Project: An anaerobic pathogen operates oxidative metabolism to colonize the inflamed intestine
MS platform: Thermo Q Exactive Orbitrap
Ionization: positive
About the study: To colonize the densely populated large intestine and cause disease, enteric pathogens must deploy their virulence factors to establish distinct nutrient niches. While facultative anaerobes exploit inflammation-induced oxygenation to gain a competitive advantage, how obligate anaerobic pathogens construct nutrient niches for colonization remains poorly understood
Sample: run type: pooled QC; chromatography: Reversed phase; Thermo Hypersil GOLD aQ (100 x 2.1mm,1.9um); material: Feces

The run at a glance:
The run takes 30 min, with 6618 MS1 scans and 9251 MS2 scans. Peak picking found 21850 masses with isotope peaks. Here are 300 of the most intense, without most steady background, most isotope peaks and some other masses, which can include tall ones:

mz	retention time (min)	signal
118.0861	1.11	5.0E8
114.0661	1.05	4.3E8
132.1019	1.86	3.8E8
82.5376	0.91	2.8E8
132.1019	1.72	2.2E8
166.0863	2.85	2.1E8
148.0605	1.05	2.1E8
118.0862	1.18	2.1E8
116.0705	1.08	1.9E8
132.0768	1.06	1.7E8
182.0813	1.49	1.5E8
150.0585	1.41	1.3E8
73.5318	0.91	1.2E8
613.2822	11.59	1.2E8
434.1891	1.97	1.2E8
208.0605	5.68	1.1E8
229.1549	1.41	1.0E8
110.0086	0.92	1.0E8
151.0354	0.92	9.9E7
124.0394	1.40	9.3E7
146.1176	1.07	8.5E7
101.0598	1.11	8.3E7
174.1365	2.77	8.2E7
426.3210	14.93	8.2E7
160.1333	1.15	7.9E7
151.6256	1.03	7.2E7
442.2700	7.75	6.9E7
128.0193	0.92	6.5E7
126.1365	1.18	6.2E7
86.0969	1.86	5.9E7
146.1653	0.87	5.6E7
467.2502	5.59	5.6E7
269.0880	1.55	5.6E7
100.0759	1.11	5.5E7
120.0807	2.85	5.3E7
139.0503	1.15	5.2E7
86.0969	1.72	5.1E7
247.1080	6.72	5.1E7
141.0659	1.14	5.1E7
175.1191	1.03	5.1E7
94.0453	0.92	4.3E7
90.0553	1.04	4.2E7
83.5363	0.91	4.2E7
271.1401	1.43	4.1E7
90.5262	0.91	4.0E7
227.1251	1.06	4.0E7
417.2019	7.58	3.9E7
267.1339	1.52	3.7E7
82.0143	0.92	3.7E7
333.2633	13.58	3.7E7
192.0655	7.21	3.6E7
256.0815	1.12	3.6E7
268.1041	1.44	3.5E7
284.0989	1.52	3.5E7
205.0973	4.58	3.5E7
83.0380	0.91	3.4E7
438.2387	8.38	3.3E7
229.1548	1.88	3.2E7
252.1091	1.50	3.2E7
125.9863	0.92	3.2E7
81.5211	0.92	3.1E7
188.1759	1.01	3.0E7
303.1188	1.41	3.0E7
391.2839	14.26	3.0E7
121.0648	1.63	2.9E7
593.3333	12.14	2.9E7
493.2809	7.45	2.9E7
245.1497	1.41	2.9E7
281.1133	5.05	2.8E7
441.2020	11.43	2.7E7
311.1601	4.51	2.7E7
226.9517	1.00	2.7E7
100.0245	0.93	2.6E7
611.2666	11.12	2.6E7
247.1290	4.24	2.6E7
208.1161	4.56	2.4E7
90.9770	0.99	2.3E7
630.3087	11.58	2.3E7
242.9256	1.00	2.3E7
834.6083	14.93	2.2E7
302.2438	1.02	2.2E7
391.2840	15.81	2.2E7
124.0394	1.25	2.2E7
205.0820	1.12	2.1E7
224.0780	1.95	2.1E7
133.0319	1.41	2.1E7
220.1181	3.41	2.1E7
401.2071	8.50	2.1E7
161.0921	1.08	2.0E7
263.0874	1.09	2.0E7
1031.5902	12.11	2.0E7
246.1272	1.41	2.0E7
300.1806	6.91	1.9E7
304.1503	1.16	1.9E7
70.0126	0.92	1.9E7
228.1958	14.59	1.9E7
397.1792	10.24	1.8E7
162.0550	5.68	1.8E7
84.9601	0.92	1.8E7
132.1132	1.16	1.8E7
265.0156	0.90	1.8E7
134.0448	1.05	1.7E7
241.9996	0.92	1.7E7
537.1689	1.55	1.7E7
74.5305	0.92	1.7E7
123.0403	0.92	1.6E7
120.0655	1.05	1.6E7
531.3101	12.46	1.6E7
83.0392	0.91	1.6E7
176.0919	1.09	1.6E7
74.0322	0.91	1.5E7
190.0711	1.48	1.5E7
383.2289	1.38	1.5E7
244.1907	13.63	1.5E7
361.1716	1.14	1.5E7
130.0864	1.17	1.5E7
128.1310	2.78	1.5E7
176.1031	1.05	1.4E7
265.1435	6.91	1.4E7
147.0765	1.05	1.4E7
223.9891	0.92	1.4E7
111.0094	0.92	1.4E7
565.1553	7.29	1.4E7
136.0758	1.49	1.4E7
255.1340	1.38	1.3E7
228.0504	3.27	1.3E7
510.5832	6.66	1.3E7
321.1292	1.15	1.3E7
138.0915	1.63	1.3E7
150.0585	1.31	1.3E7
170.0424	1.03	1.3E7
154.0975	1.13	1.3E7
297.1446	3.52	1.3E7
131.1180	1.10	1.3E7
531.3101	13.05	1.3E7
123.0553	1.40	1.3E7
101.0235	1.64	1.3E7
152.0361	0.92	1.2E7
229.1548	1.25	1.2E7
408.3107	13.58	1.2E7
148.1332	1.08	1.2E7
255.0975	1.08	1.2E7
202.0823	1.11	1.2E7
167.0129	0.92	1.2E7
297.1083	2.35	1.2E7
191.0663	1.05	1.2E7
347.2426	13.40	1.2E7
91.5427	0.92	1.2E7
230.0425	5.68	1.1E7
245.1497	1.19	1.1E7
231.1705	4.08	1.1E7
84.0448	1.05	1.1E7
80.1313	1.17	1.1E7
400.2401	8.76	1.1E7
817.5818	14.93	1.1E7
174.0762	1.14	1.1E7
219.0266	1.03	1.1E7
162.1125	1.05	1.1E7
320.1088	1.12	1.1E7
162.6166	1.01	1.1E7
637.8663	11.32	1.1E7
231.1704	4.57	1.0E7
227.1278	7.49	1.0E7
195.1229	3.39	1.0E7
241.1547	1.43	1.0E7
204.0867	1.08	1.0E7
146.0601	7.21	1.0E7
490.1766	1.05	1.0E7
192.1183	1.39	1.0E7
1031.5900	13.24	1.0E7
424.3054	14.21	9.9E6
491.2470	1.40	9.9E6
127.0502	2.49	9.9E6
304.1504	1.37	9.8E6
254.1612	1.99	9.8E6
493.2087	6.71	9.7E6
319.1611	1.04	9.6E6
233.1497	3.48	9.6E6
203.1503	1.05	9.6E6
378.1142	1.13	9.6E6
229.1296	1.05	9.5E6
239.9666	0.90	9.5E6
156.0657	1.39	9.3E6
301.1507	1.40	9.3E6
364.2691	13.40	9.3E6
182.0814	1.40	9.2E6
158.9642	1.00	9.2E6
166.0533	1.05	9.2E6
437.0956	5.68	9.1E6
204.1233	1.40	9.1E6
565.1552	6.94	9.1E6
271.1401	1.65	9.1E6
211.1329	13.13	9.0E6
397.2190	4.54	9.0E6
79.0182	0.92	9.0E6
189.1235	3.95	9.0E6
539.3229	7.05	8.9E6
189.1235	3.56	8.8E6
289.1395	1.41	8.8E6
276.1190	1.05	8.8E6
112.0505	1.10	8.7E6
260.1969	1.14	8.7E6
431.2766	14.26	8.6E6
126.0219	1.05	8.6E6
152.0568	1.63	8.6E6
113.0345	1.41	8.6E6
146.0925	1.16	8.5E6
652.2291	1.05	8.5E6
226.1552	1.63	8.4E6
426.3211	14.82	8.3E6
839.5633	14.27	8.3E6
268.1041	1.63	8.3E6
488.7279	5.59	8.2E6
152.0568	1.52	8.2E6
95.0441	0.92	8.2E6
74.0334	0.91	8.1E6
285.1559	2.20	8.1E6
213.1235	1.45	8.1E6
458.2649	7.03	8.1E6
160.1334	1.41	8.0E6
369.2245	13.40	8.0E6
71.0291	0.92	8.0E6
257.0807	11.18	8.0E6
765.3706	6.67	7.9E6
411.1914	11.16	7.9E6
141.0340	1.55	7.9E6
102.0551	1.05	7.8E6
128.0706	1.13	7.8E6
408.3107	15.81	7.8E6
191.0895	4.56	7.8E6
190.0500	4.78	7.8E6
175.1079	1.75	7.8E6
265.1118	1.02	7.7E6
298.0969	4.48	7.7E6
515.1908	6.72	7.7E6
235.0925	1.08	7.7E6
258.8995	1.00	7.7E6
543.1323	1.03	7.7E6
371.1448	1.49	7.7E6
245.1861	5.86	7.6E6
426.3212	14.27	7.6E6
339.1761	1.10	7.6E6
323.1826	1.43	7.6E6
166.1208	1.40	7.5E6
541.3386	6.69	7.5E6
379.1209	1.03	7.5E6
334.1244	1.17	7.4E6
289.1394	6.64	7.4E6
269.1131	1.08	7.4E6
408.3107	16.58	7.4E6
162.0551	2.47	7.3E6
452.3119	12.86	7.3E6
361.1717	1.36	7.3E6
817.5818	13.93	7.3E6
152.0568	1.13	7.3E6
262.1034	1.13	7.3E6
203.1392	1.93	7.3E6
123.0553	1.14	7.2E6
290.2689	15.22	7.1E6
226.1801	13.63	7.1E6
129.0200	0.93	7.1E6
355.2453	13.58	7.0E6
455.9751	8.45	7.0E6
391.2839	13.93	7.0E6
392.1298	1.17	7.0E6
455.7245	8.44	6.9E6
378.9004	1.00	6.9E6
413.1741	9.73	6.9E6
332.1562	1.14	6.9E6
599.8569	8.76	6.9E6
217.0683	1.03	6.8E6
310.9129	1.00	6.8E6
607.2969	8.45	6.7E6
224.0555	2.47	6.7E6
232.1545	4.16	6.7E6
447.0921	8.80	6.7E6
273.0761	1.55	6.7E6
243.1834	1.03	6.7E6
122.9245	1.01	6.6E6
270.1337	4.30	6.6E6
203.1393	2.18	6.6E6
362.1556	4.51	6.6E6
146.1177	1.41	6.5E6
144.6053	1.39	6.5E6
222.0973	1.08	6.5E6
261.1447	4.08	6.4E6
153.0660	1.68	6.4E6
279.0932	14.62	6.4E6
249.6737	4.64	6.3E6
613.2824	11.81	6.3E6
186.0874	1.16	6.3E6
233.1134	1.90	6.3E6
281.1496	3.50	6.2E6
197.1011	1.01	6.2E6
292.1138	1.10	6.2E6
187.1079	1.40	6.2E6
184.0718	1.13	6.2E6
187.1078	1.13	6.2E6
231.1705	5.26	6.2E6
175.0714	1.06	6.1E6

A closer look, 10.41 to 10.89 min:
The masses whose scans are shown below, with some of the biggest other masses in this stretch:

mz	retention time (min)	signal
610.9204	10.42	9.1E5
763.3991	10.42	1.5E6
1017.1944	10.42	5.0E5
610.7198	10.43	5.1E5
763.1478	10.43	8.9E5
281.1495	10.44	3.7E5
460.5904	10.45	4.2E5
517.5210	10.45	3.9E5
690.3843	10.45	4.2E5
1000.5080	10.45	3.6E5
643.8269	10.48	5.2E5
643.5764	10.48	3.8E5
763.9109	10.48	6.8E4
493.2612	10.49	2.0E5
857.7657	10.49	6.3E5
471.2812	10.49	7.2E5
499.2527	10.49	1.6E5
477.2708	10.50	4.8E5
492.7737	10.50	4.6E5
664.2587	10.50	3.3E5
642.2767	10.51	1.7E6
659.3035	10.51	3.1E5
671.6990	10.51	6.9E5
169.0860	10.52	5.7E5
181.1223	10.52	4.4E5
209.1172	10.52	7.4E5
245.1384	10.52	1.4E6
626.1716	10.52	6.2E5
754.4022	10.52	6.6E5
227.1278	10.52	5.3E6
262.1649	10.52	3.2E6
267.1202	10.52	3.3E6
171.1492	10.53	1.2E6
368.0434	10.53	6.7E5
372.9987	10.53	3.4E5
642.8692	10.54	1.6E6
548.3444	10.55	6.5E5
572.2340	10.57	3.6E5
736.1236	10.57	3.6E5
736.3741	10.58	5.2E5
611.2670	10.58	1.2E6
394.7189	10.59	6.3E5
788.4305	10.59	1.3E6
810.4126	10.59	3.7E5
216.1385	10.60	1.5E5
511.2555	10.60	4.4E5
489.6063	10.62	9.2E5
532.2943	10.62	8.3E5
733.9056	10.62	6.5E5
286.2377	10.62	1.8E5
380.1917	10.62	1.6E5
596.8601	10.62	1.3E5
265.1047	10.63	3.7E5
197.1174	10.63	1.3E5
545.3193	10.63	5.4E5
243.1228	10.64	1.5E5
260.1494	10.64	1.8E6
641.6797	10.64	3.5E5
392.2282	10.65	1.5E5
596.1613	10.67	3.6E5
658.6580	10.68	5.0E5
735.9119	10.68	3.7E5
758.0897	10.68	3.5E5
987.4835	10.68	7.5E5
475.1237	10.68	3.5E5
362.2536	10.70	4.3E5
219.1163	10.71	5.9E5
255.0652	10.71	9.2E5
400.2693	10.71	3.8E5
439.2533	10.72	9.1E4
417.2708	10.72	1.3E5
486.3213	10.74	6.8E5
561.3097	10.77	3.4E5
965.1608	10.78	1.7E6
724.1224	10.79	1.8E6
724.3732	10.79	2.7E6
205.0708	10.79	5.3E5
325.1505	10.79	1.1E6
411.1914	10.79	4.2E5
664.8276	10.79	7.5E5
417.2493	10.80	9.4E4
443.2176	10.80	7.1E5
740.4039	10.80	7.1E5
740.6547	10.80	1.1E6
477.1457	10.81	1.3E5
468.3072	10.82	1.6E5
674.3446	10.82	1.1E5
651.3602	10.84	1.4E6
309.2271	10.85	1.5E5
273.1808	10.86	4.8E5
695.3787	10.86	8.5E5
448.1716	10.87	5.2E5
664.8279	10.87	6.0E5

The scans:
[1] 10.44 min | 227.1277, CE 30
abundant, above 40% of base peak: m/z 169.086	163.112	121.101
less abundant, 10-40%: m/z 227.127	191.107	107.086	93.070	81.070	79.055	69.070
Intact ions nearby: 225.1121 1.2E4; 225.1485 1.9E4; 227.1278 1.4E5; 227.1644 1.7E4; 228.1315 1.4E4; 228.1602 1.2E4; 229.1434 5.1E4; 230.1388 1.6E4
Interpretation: Composition C12H19O4+; not identified further.
Peak assignments: 227.127 precursor; 191.107 C12H15O2+ (loss of 2 H2O); 169.086 C9H13O3+ (loss of C3H6O); 163.112 C11H15O+ (loss of CH2O2 + H2O); 121.101 C9H13+; 107.086 C8H11+; 93.070 C7H9+; 81.070 C6H9+; 79.055 C6H7+; 69.070 C5H9+

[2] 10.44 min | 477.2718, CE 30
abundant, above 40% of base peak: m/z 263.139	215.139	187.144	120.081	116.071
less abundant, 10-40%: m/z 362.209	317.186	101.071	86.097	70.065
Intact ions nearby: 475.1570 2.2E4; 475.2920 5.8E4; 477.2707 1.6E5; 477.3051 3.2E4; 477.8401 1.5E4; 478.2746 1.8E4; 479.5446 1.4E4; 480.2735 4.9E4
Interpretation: C24H37N4O6+; most likely C24H36N4O6 as [M+H]+. No structure assigned. Class: Polypeptides.
Chance of each structure for C24H36N4O6 [M+H]+: CCC(C)C(NC(=O)C(N)C(C)O)C(=O)NC(Cc1ccccc1)C(=O)N1CCCC1C(=O)O (in silico): 0.19; CC(C)CC(NC(=O)C(N)C(C)O)C(=O)NC(Cc1ccccc1)C(=O)N1CCCC1C(=O)O (in silico): 0.03; something else: 0.78
Peak assignments: 362.209 C19H28N3O4+; 317.186 C18H25N2O3+; 263.139 C14H19N2O3+; 215.139 C10H19N2O3+; 187.144 C9H19N2O2+; 120.081 C8H10N+; 116.071 C5H10NO2+; 101.071 C4H9N2O+; 86.097 C5H12N+; 70.065 C4H8N+

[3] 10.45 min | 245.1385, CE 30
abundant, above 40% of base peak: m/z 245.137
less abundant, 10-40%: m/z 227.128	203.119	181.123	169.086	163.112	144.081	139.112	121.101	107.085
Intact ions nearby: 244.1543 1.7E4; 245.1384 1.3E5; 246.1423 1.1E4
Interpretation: Precursor ion composition C12H21O5+; no structure assigned.
Peak assignments: 245.137 precursor; 227.128 C12H19O4+ (loss of H2O); 181.123 C11H17O2+ (loss of CH2O2 + H2O); 169.086 C9H13O3+ (loss of C3H8O2); 163.112 C11H15O+; 139.112 C9H15O+; 121.101 C9H13+; 107.085 C8H11+

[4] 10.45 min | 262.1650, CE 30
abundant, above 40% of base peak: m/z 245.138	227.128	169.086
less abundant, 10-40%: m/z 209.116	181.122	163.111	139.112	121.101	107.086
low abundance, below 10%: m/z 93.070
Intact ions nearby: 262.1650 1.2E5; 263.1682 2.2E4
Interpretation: Comes out with scan 3, and the two masses fit one molecule, C12H20O5, as [M+H]+ there and [M+NH4]+ here. So this ion is probably C12H24NO5+.
Peak assignments: 245.138 C12H21O5+ (loss of NH3); 227.128 C12H19O4+ (loss of H2O + NH3); 181.122 C11H17O2+; 169.086 C9H13O3+; 163.111 C11H15O+; 139.112 C9H15O+; 121.101 C9H13+; 107.086 C8H11+; 93.070 C7H9+

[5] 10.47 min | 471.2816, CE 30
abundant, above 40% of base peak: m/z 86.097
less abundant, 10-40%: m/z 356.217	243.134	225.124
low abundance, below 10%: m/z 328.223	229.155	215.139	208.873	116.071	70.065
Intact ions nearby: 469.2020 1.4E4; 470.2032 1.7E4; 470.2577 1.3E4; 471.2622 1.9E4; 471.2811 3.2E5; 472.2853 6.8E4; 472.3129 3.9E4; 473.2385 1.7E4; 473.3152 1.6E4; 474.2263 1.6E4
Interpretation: C22H39N4O7+; most likely C22H38N4O7 as [M+H]+. No structure assigned.
Peak assignments: 356.217 C17H30N3O5+; 328.223 C16H30N3O4+; 243.134 C11H19N2O4+; 229.155 C11H21N2O3+; 225.124 C11H17N2O3+; 116.071 C5H10NO2+; 86.097 C5H12N+

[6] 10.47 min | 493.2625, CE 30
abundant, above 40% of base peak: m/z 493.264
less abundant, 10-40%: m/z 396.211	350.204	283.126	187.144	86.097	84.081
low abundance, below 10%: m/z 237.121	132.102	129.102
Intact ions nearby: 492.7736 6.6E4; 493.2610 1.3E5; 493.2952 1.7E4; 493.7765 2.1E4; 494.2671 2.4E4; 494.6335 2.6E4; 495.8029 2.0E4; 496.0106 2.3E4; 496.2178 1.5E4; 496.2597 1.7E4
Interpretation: C22H38N4NaO7+; most likely C22H38N4O7 as [M+Na]+. No structure assigned. This ion alone may not settle the call.
Peak assignments: 493.264 precursor; 396.211 C17H31N3NaO6+ (loss of C5H7NO); 350.204 C16H29N3NaO4+; 237.121 C10H18N2NaO3+; 187.144 C9H19N2O2+; 132.102 C6H14NO2+; 129.102 C6H13N2O+; 86.097 C5H12N+; 84.081 C5H10N+

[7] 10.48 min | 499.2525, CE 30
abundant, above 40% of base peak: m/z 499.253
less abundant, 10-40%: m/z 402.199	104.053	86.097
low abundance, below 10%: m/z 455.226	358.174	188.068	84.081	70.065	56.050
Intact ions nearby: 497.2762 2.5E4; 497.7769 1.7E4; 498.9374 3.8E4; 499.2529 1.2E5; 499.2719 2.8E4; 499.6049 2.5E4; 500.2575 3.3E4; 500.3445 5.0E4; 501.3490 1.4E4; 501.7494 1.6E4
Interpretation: Elutes with scan 2, and the two masses fit one molecule, C24H36N4O6, as [M+H]+ there and [M+Na]+ here. That would make the ion C24H36N4NaO6+.
Peak assignments: 499.253 precursor; 455.226 C22H32N4NaO5+ (loss of C2H4O); 358.174 C17H25N3NaO4+; 188.068 C9H11NNaO2+; 86.097 C5H12N+; 84.081 C5H10N+; 70.065 C4H8N+; 56.050 C3H6N+

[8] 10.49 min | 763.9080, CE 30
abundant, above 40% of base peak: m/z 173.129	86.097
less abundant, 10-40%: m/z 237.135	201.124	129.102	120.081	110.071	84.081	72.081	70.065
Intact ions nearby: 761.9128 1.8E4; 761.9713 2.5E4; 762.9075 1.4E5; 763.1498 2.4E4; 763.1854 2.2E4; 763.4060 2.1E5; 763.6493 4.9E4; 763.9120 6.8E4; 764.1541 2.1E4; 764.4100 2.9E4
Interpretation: Fragments with one fitting formula: 173.129 C8H17N2O2+, 129.102 C6H13N2O+, 120.081 C8H10N+, 110.071 C5H8N3+, 86.097 C5H12N+, 84.081 C5H10N+, 72.081 C4H10N+, 70.065 C4H8N+. No formula scored well. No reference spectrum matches. The spectrum may be mixed.

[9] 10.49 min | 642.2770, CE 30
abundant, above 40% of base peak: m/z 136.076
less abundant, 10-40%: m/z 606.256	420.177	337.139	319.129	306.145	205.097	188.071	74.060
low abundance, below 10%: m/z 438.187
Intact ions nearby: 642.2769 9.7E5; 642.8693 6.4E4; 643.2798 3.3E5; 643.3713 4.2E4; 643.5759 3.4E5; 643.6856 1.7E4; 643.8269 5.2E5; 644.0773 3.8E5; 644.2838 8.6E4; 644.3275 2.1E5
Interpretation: C31H40N5O10+; most likely C31H39N5O10 as [M+H]+. No structure assigned. Class: Carboxylic acids and derivatives.
Chance of each structure for C31H39N5O10 [M+H]+: CC(O)C(=O)NC(C(=O)NC(Cc1ccc(O)cc1)C(=O)NC(C(=O)NC(Cc1c[nH]c2ccccc12)C(=O)O)C(C)O)C(C)O (in silico): 0.21; something else: 0.79
Peak assignments: 606.256 C31H36N5O8+ (loss of 2 H2O); 438.187 C20H28N3O8+; 420.177 C20H26N3O7+; 337.139 C16H21N2O6+; 319.129 C16H19N2O5+; 306.145 C15H20N3O4+; 205.097 C11H13N2O2+; 188.071 C11H10NO2+; 136.076 C8H10NO+; 74.060 C3H8NO+

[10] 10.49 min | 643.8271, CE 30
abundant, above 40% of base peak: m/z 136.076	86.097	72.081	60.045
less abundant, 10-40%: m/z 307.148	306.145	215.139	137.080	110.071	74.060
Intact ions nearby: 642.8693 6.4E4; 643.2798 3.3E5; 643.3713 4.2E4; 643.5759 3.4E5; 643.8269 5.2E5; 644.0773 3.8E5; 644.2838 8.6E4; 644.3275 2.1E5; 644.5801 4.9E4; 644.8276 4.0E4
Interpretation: Fragments with one fitting formula: 136.076 C8H10NO+, 110.071 C5H8N3+, 86.097 C5H12N+, 74.060 C3H8NO+, 72.081 C4H10N+, 60.045 C2H6NO+. No formula scored well. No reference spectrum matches. The spectrum may be mixed.

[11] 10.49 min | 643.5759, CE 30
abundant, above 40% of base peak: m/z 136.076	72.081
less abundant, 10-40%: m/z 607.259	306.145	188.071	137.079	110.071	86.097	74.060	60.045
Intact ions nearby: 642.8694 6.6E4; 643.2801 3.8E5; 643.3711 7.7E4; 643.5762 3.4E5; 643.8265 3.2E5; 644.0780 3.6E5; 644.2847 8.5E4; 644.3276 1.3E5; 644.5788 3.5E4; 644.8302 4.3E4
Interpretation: Fragments with one fitting formula: 136.076 C8H10NO+, 110.071 C5H8N3+, 86.097 C5H12N+, 74.060 C3H8NO+, 72.081 C4H10N+, 60.045 C2H6NO+. No formula scored well. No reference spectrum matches. The spectrum may be mixed.

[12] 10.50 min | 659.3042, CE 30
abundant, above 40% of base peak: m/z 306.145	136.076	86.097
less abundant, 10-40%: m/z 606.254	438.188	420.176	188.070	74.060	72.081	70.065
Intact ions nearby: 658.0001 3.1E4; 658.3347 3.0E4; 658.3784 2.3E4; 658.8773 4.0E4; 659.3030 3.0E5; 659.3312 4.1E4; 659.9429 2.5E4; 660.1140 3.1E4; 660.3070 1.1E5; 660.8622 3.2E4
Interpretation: Comes out with scan 9, and together they fit one molecule, C31H39N5O10, as [M+H]+ there and [M+NH4]+ here. So this ion is probably C31H43N6O10+.
Peak assignments: 438.188 C20H28N3O8+; 420.176 C20H26N3O7+; 306.145 C15H20N3O4+; 188.070 C11H10NO2+; 136.076 C8H10NO+; 86.097 C5H12N+; 74.060 C3H8NO+; 72.081 C4H10N+; 70.065 C4H8N+

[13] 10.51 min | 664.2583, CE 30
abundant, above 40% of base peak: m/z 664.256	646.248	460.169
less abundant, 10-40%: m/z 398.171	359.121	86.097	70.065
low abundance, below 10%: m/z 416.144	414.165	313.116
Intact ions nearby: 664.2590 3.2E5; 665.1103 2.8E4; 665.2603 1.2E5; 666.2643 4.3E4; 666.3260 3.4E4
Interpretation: Comes out with scan 9, and together they fit one molecule, C31H39N5O10, as [M+H]+ there and [M+Na]+ here. The ion is then C31H39N5NaO10+.
Peak assignments: 664.256 precursor; 646.248 C31H37N5NaO9+ (loss of H2O); 416.144 C18H23N3NaO7+; 398.171 C21H24N3O5+; 313.116 C15H18N2NaO4+; 86.097 C5H12N+; 70.065 C4H8N+

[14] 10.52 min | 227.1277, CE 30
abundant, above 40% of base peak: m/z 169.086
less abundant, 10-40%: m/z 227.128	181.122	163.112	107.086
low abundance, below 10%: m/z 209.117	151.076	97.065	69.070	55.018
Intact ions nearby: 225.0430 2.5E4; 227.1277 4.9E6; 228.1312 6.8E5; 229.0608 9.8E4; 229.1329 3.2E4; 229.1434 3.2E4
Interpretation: Appears at about the same time as scan 3, and together they fit one molecule, C12H20O5, as [M+H]+ there and [M+H-H2O]+ here. So this ion is probably C12H19O4+.
Peak assignments: 227.128 precursor; 209.117 C12H17O3+ (loss of H2O); 181.122 C11H17O2+ (loss of CH2O2); 169.086 C9H13O3+ (loss of C3H6O); 163.112 C11H15O+ (loss of CH2O2 + H2O); 151.076 C9H11O2+ (loss of C3H8O2); 107.086 C8H11+; 97.065 C6H9O+; 69.070 C5H9+; 55.018 C3H3O+

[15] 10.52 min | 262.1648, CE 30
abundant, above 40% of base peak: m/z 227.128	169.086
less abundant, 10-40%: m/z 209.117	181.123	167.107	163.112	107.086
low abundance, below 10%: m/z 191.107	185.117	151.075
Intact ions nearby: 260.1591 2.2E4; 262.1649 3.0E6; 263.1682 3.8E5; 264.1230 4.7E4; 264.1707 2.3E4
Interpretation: Elutes with scan 3, and together they fit one molecule, C12H20O5, as [M+H]+ there and [M+NH4]+ here. That would make the ion C12H24NO5+.
Peak assignments: 227.128 C12H19O4+ (loss of H2O + NH3); 209.117 C12H17O3+ (loss of 2 H2O + NH3); 191.107 C12H15O2+; 185.117 C10H17O3+ (loss of C2H7NO2); 181.123 C11H17O2+; 169.086 C9H13O3+; 167.107 C10H15O2+; 163.112 C11H15O+; 151.075 C9H11O2+; 107.086 C8H11+

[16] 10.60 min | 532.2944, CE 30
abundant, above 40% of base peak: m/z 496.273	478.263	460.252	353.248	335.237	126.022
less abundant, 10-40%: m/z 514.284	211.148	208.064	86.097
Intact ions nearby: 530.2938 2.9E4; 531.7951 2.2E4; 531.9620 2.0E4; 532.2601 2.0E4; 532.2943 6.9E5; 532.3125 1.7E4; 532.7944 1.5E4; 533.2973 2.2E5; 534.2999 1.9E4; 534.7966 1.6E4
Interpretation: C26H46NO8S+; most likely C26H45NO8S as [M+H]+. No structure assigned. Class: Steroids and steroid derivatives.
Chance of each structure for C26H45NO8S [M+H]+: CC(CCC(=O)NCCS(=O)(=O)O)C1CCC2C3C(O)CC4C(O)C(O)CCC4(C)C3CC(O)C12C: 0.09; CC(CCC(=O)NCCS(=O)(=O)O)C1CCC2(O)C3C(O)CC4CC(O)CC(O)C4(C)C3CCC12C: 0.05; CC(CC(O)C(=O)NCCS(=O)(=O)O)C1CC(O)C2C3C(O)CC4CC(O)CCC4(C)C3CCC12C: 0.05; CC(CCC(=O)NCCS(=O)(=O)O)C1CCC2C3C(O)C(O)C4CC(O)CCC4(C)C3CC(O)C12C (in silico): 0.03; something else: 0.78
Peak assignments: 514.284 C26H44NO7S+ (loss of H2O); 496.273 C26H42NO6S+ (loss of 2 H2O); 478.263 C26H40NO5S+ (loss of 3 H2O); 460.252 C26H38NO4S+; 353.248 C24H33O2+; 335.237 C24H31O+; 211.148 C16H19+; 208.064 C7H14NO4S+; 126.022 C2H8NO3S+; 86.097 C5H12N+

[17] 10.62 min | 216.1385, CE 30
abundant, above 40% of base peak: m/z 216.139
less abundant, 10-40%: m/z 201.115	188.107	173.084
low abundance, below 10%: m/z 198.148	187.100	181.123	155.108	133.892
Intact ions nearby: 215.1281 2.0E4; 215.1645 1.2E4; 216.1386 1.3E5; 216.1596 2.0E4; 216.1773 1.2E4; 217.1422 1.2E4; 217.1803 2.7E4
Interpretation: C14H18NO+; most likely C14H17NO as [M+H]+. No structure assigned.
Chance of each structure for C14H17NO [M+H]+: 1-(4-ethoxyphenyl)-2,5-dimethylpyrrole, CCOc1ccc(-n2c(C)ccc2C)cc1: 0.07; 6-ethoxy-N,N-dimethylnaphthalen-1-amine, CCOc1ccc2c(N(C)C)cccc2c1: 0.03; something else: 0.90
Peak assignments: 216.139 precursor; 201.115 C13H15NO+•; 188.107 C12H14NO+ (loss of C2H4); 187.100 C12H13NO+•; 173.084 C11H11NO+•

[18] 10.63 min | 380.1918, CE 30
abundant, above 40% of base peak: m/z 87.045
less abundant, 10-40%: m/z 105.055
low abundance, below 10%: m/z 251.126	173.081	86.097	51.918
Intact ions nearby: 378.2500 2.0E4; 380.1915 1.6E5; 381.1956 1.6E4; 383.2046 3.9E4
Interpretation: Composition C16H30NO9+; not identified further. Class: Carboxylic acids and derivatives.
Peak assignments: 173.081 C8H13O4+; 105.055 C4H9O3+; 87.045 C4H7O2+

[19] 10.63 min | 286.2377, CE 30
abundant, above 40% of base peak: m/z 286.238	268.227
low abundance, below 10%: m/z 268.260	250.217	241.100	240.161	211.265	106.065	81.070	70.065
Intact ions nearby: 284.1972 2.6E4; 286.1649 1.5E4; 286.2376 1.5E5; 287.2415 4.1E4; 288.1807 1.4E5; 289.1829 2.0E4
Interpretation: C16H32NO3+; most likely C16H31NO3 as [M+H]+. No structure assigned.
Chance of each structure for C16H31NO3 [M+H]+: CC1NC(CCCCCCCCCC(=O)O)CCC1O (in silico): 0.14; something else: 0.86
Peak assignments: 286.238 precursor; 268.227 C16H30NO2+ (loss of H2O); 250.217 C16H28NO+ (loss of 2 H2O); 70.065 C4H8N+

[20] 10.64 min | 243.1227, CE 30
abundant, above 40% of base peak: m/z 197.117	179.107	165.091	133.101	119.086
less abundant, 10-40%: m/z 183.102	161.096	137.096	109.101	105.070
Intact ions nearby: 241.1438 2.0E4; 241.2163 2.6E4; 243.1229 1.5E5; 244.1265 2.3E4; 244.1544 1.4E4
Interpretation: Composition C12H19O5+; not identified further.
Peak assignments: 197.117 C11H17O3+ (loss of CH2O2); 183.102 C10H15O3+ (loss of C2H4O2); 179.107 C11H15O2+ (loss of CH2O2 + H2O); 165.091 C10H13O2+ (loss of C2H6O3); 161.096 C11H13O+; 137.096 C9H13O+; 133.101 C10H13+; 119.086 C9H11+; 109.101 C8H13+; 105.070 C8H9+

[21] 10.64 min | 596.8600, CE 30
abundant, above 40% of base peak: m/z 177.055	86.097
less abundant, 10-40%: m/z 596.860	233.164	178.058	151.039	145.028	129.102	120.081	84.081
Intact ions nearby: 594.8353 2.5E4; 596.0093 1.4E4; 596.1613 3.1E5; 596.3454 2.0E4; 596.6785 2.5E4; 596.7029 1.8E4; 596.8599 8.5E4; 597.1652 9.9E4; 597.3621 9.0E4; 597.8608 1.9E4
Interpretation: Fragments with one fitting formula: 129.102 C6H13N2O+, 120.081 C8H10N+, 86.097 C5H12N+, 84.081 C5H10N+. No formula scored well. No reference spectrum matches. The spectrum may be mixed.

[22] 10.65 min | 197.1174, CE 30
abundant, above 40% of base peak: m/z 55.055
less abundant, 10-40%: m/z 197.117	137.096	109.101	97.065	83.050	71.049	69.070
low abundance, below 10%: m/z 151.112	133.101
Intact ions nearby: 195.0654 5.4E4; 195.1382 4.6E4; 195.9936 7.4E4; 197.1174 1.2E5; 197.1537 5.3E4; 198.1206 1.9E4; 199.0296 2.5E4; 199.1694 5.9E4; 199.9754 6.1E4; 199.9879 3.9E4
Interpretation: Appears at about the same time as scan 20, which has this ion among its fragments, so it may be a piece broken off in the ion source. Going by this scan only: Composition C11H17O3+; not identified further.
Peak assignments: 197.117 precursor; 151.112 C10H15O+ (loss of CH2O2); 137.096 C9H13O+ (loss of C2H4O2); 133.101 C10H13+ (loss of CH2O2 + H2O); 109.101 C8H13+ (loss of C3H4O3); 97.065 C6H9O+; 83.050 C5H7O+; 71.049 C4H7O+; 69.070 C5H9+; 55.055 C4H7+

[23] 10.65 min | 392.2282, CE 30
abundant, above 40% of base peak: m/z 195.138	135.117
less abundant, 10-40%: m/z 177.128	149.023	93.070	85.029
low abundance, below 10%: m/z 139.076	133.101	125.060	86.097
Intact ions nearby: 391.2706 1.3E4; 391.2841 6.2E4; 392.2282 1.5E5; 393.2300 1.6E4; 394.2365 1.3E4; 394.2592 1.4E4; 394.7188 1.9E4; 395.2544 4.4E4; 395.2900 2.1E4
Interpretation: Composition C18H34NO8+; not identified further. Class: Fatty Acyls.
Peak assignments: 195.138 C12H19O2+; 177.128 C12H17O+; 149.023 C8H5O3+; 139.076 C8H11O2+; 135.117 C10H15+; 133.101 C10H13+; 125.060 C7H9O2+; 93.070 C7H9+; 85.029 C4H5O2+

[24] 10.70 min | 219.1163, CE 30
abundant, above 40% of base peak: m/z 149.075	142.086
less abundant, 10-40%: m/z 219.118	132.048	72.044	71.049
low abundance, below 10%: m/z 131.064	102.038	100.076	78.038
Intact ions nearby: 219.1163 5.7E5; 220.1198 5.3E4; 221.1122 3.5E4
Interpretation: Composition C9H19N2O2S+; not identified further. Class: Carboxylic acids and derivatives. Possibly formed in the source.
Peak assignments: 219.118 precursor; 149.075 C5H13N2OS+ (loss of C4H6O); 142.086 C7H12NO2+ (loss of C2H7NS); 132.048 C5H10NOS+ (loss of C4H9NO); 131.064 C5H11N2S+ (loss of C4H8O2); 102.038 C4H8NS+; 100.076 C5H10NO+; 78.038 C2H8NS+; 72.044 C3H6NO+; 71.049 C4H7O+

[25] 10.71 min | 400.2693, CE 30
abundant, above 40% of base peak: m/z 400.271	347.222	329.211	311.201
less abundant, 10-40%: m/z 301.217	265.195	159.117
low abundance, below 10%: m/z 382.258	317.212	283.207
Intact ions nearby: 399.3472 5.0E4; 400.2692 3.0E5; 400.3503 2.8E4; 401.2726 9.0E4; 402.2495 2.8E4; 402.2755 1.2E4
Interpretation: C21H38NO6+; most likely C21H34O6 as [M+NH4]+. No structure assigned. Class: Steroids and steroid derivatives.
Peak assignments: 400.271 precursor; 382.258 C21H36NO5+ (loss of H2O); 347.222 C21H31O4+ (loss of 2 H2O + NH3); 329.211 C21H29O3+; 317.212 C20H29O3+; 311.201 C21H27O2+; 301.217 C20H29O2+; 265.195 C20H25+; 159.117 C12H15+

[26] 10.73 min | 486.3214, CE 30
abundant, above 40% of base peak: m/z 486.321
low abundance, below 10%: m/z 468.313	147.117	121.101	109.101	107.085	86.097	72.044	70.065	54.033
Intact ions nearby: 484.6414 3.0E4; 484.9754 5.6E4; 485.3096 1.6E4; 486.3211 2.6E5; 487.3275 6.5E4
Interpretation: Composition C29H44NO5+; not identified further.
Peak assignments: 486.321 precursor; 468.313 C29H42NO4+ (loss of H2O); 147.117 C11H15+; 121.101 C9H13+; 109.101 C8H13+; 107.085 C8H11+; 86.097 C5H12N+; 72.044 C3H6NO+; 70.065 C4H8N+; 54.033 C3H4N+

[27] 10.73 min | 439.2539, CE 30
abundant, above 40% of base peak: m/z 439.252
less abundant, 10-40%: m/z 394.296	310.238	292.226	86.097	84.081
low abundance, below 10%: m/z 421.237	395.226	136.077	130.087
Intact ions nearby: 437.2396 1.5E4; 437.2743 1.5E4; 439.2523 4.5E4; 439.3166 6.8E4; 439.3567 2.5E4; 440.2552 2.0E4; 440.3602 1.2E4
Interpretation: C19H36N4NaO6+; most likely C19H36N4O6 as [M+Na]+. No structure assigned. Class: Polypeptides. This ion alone may not settle the call. The spectrum may be mixed.
Peak assignments: 439.252 precursor; 395.226 C17H32N4NaO5+ (loss of C2H4O); 310.238 C18H32NO3+; 292.226 C16H31NNaO2+; 136.077 C8H10NO+; 130.087 C6H12NO2+; 86.097 C5H12N+; 84.081 C5H10N+

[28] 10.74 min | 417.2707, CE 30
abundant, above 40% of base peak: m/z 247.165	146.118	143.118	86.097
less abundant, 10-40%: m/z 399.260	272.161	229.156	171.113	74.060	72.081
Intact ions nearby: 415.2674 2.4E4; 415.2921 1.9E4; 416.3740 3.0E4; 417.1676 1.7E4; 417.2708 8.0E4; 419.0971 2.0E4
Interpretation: Comes out with scan 27, and the two masses fit one molecule, C19H36N4O6, as [M+Na]+ there and [M+H]+ here. So this ion is probably C19H37N4O6+.
Peak assignments: 399.260 C19H35N4O5+ (loss of H2O); 272.161 C12H22N3O4+; 247.165 C11H23N2O4+; 229.156 C11H21N2O3+; 171.113 C8H15N2O2+; 146.118 C7H16NO2+; 143.118 C7H15N2O+; 86.097 C5H12N+; 74.060 C3H8NO+; 72.081 C4H10N+

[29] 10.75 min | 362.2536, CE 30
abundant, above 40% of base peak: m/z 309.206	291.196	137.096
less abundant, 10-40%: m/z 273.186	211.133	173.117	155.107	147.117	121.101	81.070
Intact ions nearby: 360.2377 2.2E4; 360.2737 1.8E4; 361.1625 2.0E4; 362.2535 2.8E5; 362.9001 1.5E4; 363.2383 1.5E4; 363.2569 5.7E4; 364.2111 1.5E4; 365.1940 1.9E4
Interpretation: C18H36NO6+; most likely C18H32O6 as [M+NH4]+. No structure assigned.
Peak assignments: 309.206 C18H29O4+ (loss of 2 H2O + NH3); 291.196 C18H27O3+; 273.186 C18H25O2+; 173.117 C9H17O3+; 155.107 C9H15O2+; 147.117 C11H15+; 137.096 C9H13O+; 121.101 C9H13+; 81.070 C6H9+

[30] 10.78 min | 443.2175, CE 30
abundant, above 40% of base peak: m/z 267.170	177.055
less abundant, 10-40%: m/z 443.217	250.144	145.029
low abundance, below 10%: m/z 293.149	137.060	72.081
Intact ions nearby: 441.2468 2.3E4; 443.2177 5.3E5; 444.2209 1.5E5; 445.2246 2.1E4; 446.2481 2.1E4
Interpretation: Composition C24H31N2O6+; not identified further. Class: Cinnamic acids and derivatives.
Peak assignments: 443.217 precursor; 267.170 C14H23N2O3+; 250.144 C14H20NO3+; 177.055 C10H9O3+; 145.029 C9H5O2+; 72.081 C4H10N+

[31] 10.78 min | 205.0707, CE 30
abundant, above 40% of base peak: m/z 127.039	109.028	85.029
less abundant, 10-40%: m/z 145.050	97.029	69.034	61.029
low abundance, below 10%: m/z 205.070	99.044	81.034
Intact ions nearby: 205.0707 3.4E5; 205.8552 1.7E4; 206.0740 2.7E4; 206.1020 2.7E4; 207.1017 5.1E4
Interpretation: Composition C8H13O6+; not identified further.
Peak assignments: 205.070 precursor; 145.050 C6H9O4+ (loss of C2H4O2); 127.039 C6H7O3+ (loss of C2H6O3); 109.028 C6H5O2+; 99.044 C5H7O2+; 97.029 C5H5O2+; 85.029 C4H5O2+; 81.034 C5H5O+; 69.034 C4H5O+; 61.029 C2H5O2+

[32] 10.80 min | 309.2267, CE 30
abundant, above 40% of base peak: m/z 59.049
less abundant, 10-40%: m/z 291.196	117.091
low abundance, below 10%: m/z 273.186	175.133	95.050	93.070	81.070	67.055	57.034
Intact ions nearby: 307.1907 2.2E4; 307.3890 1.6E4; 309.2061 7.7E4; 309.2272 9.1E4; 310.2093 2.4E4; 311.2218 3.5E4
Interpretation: C15H33O6+; most likely C15H32O6 as [M+H]+. No structure assigned. Class: Organooxygen compounds.
Chance of each structure for C15H32O6 [M+H]+: PPG (5), CC(O)COC(C)COC(C)COC(C)COC(C)CO: 0.28; CC(O)COCC(C)OC(C)COCC(C)OC(C)CO: 0.08; CC(O)COC(C)COCC(C)OCC(C)OCC(C)O: 0.04; OCCCOCCCOCCCOCCCOCCCO: 0.03; something else: 0.57
Peak assignments: 175.133 C9H19O3+; 117.091 C6H13O2+; 95.050 C6H7O+; 81.070 C6H9+; 67.055 C5H7+; 59.049 C3H7O+; 57.034 C3H5O+

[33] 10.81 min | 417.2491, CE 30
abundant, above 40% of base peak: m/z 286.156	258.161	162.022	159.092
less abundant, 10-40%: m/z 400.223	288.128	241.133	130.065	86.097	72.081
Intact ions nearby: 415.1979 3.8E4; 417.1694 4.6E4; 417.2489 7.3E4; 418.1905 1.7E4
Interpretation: [M+H]+ of C22H32N4O4; a weak lead is CCC(C)C(NC(=O)C(NC(=O)C(N)Cc1c[nH]c2ccccc12)C(C)C)C(=O)O or something close to it.
Chance of each structure for C22H32N4O4 [M+H]+: CCC(C)C(NC(=O)C(NC(=O)C(N)Cc1c[nH]c2ccccc12)C(C)C)C(=O)O: 0.37; CC(C)CC(NC(=O)C(NC(=O)C(N)Cc1c[nH]c2ccccc12)C(C)C)C(=O)O: 0.17; something else: 0.46
Peak assignments: 400.223 C22H30N3O4+ (loss of NH3); 286.156 C16H20N3O2+; 258.161 C15H20N3O+; 241.133 C15H17N2O+; 159.092 C10H11N2+; 130.065 C9H8N+; 86.097 C5H12N+; 72.081 C4H10N+

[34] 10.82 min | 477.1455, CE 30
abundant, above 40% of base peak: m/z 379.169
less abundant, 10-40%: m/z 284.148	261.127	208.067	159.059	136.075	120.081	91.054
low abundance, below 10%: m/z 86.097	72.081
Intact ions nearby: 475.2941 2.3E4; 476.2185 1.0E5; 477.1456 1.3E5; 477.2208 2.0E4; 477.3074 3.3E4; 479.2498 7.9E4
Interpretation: C19H30N2O8PS+; most likely C19H29N2O8PS as [M+H]+. No structure assigned. Class: Carboxylic acids and derivatives.
Chance of each structure for C19H29N2O8PS [M+H]+: CC(C)(COP(=O)(O)O)C(O)C(=O)NCCC(=O)NCCSC(=O)Cc1ccccc1 (in silico): 0.22; something else: 0.78
Peak assignments: 379.169 C19H27N2O4S+ (loss of H3PO4); 208.067 C10H12N2OS+•; 159.059 C6H11N2OS+; 136.075 C8H10NO+; 120.081 C8H10N+; 91.054 C7H7+; 86.097 C5H12N+; 72.081 C4H10N+

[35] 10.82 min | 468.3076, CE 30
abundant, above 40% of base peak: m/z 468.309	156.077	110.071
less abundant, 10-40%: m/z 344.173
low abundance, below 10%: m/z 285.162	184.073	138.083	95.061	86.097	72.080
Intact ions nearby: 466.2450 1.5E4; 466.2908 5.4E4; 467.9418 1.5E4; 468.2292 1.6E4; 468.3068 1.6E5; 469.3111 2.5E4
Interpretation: C24H42N3O6+; most likely C24H41N3O6 as [M+H]+. No structure assigned. Class: Carboxylic acids and derivatives.
Peak assignments: 468.309 precursor; 156.077 C6H10N3O2+; 110.071 C5H8N3+; 86.097 C5H12N+

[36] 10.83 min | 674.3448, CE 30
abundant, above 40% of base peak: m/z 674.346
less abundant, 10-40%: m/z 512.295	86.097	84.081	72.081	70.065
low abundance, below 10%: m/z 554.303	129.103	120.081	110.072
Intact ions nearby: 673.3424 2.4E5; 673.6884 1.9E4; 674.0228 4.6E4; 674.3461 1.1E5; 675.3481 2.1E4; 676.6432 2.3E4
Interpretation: Ion formula probably C32H50N4NaO10+. The selected precursor is its M+1 isotope peak.

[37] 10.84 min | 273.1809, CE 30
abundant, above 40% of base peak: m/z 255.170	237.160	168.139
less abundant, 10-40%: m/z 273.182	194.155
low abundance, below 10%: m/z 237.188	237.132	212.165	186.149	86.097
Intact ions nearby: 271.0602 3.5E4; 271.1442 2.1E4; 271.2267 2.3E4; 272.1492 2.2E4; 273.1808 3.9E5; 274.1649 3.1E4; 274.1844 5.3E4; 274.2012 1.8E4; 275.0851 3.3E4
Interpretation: Composition C13H25N2O4+; not identified further. Class: Fatty Acyls.
Peak assignments: 273.182 precursor; 255.170 C13H23N2O3+ (loss of H2O); 237.160 C13H21N2O2+ (loss of 2 H2O); 212.165 C12H22NO2+ (loss of CH3NO2); 194.155 C12H20NO+ (loss of CH5NO3); 186.149 C10H20NO2+ (loss of C3H5NO2); 168.139 C10H18NO+

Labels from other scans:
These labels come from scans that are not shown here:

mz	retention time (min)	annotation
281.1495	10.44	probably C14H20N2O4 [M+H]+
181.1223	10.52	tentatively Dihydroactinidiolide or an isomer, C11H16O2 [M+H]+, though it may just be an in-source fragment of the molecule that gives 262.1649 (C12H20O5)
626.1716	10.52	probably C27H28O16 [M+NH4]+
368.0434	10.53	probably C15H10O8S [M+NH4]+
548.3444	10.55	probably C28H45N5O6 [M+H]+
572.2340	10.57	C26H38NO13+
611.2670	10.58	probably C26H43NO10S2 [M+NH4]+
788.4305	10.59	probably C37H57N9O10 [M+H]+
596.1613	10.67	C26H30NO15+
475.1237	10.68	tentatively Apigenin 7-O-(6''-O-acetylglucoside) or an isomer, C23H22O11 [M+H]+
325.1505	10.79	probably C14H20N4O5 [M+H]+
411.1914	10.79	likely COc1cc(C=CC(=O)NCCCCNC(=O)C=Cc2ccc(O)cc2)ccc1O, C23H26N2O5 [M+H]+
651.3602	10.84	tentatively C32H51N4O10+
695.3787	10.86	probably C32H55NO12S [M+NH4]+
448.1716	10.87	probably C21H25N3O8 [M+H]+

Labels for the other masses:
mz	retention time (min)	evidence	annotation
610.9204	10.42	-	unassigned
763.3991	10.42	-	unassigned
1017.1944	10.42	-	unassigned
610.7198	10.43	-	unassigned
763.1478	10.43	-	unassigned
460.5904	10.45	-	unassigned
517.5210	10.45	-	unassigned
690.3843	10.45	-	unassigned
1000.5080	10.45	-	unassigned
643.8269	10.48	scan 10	unassigned
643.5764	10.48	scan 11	unassigned
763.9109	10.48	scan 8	unassigned
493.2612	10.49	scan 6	probably C22H38N4O7 [M+Na]+
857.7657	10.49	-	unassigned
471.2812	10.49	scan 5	probably C22H38N4O7 [M+H]+
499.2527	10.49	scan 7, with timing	probably [M+Na]+ of the molecule that gives 477.2708 (C24H36N4O6)
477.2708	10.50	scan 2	probably C24H36N4O6 [M+H]+
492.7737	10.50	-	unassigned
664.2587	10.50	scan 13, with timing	probably [M+Na]+ of the molecule that gives 642.2767 (C31H39N5O10)
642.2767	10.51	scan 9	probably C31H39N5O10 [M+H]+
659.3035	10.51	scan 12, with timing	probably [M+NH4]+ of the molecule that gives 642.2767 (C31H39N5O10)
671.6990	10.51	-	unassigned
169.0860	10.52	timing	probably an in-source fragment of the molecule that gives 262.1649 (C12H20O5)
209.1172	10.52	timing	probably [M+H-2H2O]+ of the molecule that gives 262.1649 (C12H20O5)
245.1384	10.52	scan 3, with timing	probably [M+H]+ of the molecule that gives 262.1649 (C12H20O5)
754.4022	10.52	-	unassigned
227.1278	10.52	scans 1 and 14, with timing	probably [M+H-H2O]+ of the molecule that gives 262.1649 (C12H20O5)
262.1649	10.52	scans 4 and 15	C12H24NO5+, which with 245.1384, 267.1202, 227.1278, 209.1172 and 169.0860 fits [M+NH4]+ of C12H20O5
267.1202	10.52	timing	probably [M+Na]+ of the molecule that gives 262.1649 (C12H20O5)
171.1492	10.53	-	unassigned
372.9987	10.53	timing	probably [M+Na]+ of the molecule that gives 368.0434 (C15H10O8S)
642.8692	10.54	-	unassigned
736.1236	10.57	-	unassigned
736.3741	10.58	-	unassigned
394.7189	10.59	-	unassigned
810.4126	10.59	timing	probably [M+Na]+ of the molecule that gives 788.4305 (C37H57N9O10)
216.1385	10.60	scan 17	probably C14H17NO [M+H]+
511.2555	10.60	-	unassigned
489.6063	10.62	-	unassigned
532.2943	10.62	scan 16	probably C26H45NO8S [M+H]+
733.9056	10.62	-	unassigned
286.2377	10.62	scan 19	probably C16H31NO3 [M+H]+
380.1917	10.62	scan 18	C16H30NO9+
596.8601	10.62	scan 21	unassigned
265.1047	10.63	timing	probably [M+Na]+ of the molecule that gives 243.1228 (C12H18O5)
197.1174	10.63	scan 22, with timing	C11H17O3+, probably an in-source fragment of the molecule that gives 243.1228 (C12H18O5)
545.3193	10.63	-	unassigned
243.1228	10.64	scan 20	C12H19O5+, which with 265.1047, 260.1494 and 197.1174 fits [M+H]+ of C12H18O5
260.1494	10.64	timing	probably [M+NH4]+ of the molecule that gives 243.1228 (C12H18O5)
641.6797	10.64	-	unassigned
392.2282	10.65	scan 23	C18H34NO8+
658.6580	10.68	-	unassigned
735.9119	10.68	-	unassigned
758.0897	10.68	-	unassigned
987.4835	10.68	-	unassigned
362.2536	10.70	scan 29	probably C18H32O6 [M+NH4]+
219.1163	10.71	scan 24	C9H19N2O2S+
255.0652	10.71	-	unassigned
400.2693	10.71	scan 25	probably C21H34O6 [M+NH4]+
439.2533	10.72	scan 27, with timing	probably [M+Na]+ of the molecule that gives 417.2708 (C19H36N4O6)
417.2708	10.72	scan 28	probably C19H36N4O6 [M+H]+
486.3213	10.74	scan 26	C29H44NO5+
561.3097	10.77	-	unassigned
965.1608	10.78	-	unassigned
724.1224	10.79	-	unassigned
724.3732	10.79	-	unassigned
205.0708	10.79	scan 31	C8H13O6+
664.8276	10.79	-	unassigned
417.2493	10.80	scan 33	tentatively CCC(C)C(NC(=O)C(NC(=O)C(N)Cc1c[nH]c2ccccc12)C(C)C)C(=O)O or an isomer, C22H32N4O4 [M+H]+
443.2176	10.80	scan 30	C24H31N2O6+
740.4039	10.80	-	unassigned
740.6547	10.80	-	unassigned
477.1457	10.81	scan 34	probably C19H29N2O8PS [M+H]+
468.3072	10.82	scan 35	probably C24H41N3O6 [M+H]+
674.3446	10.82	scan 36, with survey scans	probably an isotope peak of 673.3415
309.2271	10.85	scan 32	probably C15H32O6 [M+H]+
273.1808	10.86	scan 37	C13H25N2O4+
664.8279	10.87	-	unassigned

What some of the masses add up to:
- At 10.50 min, 2 masses probably come from one molecule, C24H36N4O6: 477.2708 [M+H]+ and 499.2527 [M+Na]+.
- At 10.51 min, 3 masses probably come from one molecule, C31H39N5O10: 642.2767 [M+H]+, 664.2587 [M+Na]+ and 659.3035 [M+NH4]+.
- At 10.52 min, 6 masses probably come from one molecule, C12H20O5: 262.1649 [M+NH4]+, 245.1384 [M+H]+, 267.1202 [M+Na]+, 227.1278 [M+H-H2O]+, 209.1172 [M+H-2H2O]+ and 169.0860 fragment.
- At 10.53 min, 2 masses probably come from one molecule, C15H10O8S: 368.0434 [M+NH4]+ and 372.9987 [M+Na]+.
- At 10.59 min, 2 masses probably come from one molecule, C37H57N9O10: 788.4305 [M+H]+ and 810.4126 [M+Na]+.
- At 10.64 min, 4 masses probably come from one molecule, C12H18O5: 243.1228 [M+H]+, 265.1047 [M+Na]+, 260.1494 [M+NH4]+ and 197.1174 fragment.
- At 10.72 min, 2 masses probably come from one molecule, C19H36N4O6: 417.2708 [M+H]+ and 439.2533 [M+Na]+.